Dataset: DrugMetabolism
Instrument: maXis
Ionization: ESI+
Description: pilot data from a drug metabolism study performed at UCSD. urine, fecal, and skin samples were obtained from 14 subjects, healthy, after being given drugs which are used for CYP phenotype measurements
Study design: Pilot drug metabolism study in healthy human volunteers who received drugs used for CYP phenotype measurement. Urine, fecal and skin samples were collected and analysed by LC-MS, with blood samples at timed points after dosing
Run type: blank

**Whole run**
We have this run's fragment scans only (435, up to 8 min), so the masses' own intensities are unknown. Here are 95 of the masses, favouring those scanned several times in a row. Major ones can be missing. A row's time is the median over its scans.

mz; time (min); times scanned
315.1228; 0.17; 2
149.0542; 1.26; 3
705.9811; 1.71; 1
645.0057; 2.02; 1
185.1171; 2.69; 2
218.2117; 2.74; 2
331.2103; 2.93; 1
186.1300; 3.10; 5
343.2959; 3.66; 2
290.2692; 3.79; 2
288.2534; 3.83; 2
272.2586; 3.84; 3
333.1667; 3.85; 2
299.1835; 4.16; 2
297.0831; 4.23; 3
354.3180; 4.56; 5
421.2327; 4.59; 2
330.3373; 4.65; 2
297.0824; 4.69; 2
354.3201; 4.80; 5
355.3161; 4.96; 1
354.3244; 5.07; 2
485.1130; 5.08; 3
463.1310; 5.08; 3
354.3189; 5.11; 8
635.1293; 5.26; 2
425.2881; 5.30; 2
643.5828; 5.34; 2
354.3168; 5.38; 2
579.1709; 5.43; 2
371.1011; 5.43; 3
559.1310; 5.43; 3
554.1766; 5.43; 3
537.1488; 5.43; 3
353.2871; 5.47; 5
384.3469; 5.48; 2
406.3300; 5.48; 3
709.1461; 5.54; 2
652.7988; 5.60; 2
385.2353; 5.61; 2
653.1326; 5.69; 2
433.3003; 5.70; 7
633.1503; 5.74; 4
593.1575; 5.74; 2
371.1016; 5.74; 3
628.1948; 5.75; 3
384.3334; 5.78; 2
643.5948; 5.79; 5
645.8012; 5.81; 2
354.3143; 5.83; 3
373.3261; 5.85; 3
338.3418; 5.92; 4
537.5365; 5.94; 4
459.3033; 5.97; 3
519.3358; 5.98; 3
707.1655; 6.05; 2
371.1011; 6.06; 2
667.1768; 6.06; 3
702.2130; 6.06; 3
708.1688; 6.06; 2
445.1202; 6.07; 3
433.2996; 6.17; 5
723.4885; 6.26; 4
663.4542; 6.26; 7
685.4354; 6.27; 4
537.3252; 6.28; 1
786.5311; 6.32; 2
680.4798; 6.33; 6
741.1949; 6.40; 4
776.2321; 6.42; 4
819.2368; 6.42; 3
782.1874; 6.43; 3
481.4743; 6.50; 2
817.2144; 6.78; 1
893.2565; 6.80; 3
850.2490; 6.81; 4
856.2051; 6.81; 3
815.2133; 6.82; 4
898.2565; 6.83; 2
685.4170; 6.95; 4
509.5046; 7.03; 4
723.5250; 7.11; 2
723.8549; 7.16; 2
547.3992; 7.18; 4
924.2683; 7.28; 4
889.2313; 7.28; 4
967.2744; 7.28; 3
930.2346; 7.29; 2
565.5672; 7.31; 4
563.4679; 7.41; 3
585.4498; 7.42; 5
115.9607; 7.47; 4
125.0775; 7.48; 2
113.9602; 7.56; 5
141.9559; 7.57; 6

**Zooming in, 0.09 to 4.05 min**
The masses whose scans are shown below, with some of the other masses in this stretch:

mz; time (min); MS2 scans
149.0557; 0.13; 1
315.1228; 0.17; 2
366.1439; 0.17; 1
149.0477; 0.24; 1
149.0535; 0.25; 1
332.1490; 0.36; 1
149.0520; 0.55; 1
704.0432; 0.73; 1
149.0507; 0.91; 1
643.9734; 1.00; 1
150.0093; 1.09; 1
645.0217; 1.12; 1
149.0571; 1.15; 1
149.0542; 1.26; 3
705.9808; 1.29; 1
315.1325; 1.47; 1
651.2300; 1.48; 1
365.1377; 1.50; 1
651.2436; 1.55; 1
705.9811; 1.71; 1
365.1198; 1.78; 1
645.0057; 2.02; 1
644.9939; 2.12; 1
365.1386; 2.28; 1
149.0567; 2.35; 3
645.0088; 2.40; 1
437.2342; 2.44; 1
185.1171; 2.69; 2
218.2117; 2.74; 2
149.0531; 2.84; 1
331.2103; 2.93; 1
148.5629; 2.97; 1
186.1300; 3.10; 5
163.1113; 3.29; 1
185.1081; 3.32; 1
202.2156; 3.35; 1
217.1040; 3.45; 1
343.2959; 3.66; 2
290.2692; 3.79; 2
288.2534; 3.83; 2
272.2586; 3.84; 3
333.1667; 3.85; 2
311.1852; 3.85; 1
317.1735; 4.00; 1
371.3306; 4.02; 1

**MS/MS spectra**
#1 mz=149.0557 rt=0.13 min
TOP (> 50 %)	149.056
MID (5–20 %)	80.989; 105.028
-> Best ion formula, uncertain: C7H10NaO2+. A better scan would help confirm this.

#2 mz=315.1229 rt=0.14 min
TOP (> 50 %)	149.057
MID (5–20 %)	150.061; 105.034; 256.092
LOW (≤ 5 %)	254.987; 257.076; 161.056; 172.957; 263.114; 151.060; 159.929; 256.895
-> [M+H]+ of C18H18O5, probably Diethylene glycol dibenzoate, O=C(OCCOCCOC(=O)c1ccccc1)c1ccccc1. A better scan would help confirm this.
Possible structures for C18H18O5 [M+H]+ (probability):
Diethylene glycol dibenzoate, O=C(OCCOCCOC(=O)c1ccccc1)c1ccccc1: 83%
not listed: 17%
Peak assignments:
149.057: C9H9O2+
105.034: C7H5O+ benzoyl

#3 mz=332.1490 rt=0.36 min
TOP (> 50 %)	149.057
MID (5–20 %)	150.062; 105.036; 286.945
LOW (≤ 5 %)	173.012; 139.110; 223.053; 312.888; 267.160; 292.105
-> Best ion formula, uncertain: C18H22NO5+. Another ion of the same compound would help confirm this.
Peak assignments:
149.057: C9H9O2+
139.110: C9H15O+

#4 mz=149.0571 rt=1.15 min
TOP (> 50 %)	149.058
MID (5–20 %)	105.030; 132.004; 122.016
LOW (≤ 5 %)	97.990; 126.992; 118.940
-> Best ion formula, uncertain: C7H10NaO2+. A better scan would help confirm this.

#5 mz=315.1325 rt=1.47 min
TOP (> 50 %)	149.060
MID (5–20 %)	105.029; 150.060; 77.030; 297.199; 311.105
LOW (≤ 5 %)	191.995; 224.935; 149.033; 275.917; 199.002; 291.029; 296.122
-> Candidate ion formulas, none certain: C17H19N2O4+ 0.35.

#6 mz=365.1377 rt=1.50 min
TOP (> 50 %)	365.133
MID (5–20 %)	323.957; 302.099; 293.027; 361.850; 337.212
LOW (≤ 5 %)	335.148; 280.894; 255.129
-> Best ion formula, uncertain: C20H22NaO5+. Another ion of the same compound would help confirm this.

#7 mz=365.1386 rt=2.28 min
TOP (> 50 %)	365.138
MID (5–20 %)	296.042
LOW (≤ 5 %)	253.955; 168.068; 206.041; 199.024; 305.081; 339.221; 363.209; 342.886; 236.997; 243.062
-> Best ion formula, uncertain: C20H22NaO5+. Another ion of the same compound would help confirm this.

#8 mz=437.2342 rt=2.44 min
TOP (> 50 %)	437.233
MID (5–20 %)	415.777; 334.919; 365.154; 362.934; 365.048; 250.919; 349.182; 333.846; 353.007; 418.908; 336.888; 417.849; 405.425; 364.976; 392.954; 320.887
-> The ion is C18H38NaO10+. Another ion of the same compound would help confirm this.

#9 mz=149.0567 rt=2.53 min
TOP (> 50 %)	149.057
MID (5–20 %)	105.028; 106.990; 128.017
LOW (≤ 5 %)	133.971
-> Best ion formula, uncertain: C7H10NaO2+. A better scan would help confirm this.

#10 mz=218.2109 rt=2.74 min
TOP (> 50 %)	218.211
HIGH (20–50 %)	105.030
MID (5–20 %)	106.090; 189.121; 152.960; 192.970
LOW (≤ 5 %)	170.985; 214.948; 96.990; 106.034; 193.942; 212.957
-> Best ion formula, uncertain: C12H28NO2+. A better scan would help confirm this.

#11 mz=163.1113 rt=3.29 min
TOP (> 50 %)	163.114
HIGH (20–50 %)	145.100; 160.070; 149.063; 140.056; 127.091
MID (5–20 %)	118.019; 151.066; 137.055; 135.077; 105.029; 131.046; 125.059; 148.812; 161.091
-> Neutral losses: H2O to 145.100, 2 H2O to 127.091.

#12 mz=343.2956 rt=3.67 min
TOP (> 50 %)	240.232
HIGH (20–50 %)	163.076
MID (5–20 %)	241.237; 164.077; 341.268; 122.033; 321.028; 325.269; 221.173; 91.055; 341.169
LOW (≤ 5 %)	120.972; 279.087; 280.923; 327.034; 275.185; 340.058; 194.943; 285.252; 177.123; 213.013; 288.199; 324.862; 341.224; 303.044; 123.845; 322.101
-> Best ion formula, uncertain: C19H39N2O3+. A better scan would help confirm this.
Peak assignments:
285.252: C16H33N2O2+
240.232: C15H30NO+
91.055: C7H7+

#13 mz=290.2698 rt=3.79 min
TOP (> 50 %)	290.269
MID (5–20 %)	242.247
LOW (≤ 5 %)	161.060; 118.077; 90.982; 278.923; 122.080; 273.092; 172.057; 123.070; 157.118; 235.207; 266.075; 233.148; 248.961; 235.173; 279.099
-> Best ion formula, uncertain: C16H36NO3+. A better scan would help confirm this.

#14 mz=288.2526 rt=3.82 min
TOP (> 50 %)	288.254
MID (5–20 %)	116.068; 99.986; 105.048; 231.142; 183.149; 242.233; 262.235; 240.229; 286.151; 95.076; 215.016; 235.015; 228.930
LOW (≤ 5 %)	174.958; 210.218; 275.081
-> Best ion formula, uncertain: C16H34NO3+. A better scan would help confirm this.

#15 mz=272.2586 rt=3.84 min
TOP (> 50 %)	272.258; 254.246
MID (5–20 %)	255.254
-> The ion is C16H34NO2+. A better scan would help confirm this.
Possible structures for C16H33NO2 [M+H]+ (probability):
3-dehydrohexadecasphinganine, CCCCCCCCCCCCCC(=O)C(N)CO: 7%
not listed: 93%
Peak assignments:
272.258: C16H34NO2+ precursor
254.246: C16H32NO+

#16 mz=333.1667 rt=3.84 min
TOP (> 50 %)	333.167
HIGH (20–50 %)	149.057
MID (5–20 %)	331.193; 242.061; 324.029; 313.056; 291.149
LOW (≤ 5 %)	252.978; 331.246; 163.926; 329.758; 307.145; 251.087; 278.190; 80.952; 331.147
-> Best ion formula, uncertain: C17H26NaO5+. Another ion of the same compound would help confirm this.

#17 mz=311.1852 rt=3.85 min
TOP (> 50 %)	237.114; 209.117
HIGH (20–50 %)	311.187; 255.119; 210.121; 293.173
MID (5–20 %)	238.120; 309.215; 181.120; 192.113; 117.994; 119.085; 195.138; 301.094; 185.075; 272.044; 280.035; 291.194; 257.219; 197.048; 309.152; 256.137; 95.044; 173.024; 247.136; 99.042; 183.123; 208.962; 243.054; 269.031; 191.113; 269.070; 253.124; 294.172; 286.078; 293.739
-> Best ion formula, uncertain: C17H27O5+. A better scan would help confirm this.
Peak assignments:
311.187: C17H27O5+ precursor
293.173: C17H25O4+
255.119: C13H19O5+
237.114: C13H17O4+
209.117: C12H17O3+
195.138: C12H19O2+
181.120: C11H17O2+
119.085: C9H11+

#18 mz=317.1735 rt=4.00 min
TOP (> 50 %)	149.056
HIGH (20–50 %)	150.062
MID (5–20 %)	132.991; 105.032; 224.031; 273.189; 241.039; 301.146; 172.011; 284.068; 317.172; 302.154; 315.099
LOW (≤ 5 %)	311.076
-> Best ion formula, uncertain: C19H25O4+. A better scan would help confirm this. Much of the strong signal is not assigned to this ion.

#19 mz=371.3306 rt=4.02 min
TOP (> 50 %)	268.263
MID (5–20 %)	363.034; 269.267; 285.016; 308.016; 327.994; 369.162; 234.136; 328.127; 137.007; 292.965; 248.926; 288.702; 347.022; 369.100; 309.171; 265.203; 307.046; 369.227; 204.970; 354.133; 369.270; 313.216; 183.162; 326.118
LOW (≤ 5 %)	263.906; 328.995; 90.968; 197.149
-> Best ion formula, uncertain: C21H43N2O3+. A better scan would help confirm this.
Peak assignments:
268.263: C17H34NO+

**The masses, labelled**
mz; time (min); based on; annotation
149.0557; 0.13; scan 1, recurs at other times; tentatively C7H10NaO2+ (perhaps background, or a peak's tail)
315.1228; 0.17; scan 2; likely Diethylene glycol dibenzoate, C18H18O5 [M+H]+, usually a lab contaminant
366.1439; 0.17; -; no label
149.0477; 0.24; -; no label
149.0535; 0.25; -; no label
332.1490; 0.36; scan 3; tentatively C18H22NO5+
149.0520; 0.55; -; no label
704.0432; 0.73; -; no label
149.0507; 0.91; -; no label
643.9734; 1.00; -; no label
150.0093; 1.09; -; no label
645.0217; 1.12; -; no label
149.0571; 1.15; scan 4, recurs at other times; tentatively C7H10NaO2+ (perhaps background, or a peak's tail)
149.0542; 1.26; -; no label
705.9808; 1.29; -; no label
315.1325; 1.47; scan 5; no label
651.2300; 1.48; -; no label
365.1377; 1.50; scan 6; tentatively C20H22NaO5+
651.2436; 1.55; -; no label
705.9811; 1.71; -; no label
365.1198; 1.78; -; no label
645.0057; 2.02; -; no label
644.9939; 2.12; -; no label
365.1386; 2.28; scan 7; tentatively C20H22NaO5+
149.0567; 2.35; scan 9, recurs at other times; tentatively C7H10NaO2+ (perhaps background, or a peak's tail)
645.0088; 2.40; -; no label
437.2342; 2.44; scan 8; probably C18H38NaO10+
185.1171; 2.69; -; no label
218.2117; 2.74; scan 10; tentatively C12H28NO2+
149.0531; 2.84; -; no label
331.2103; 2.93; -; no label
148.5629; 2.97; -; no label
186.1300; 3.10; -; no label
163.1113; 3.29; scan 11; no label
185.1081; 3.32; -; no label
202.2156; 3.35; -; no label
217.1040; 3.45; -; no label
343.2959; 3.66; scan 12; tentatively C19H39N2O3+
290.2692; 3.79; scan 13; tentatively C16H36NO3+
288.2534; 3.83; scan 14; tentatively C16H34NO3+
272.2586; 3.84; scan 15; probably C16H34NO2+
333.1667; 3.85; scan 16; tentatively C17H26NaO5+
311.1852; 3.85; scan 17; tentatively C17H27O5+
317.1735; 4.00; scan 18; tentatively C19H25O4+ (the spectrum may be mixed)
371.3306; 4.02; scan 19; tentatively C21H43N2O3+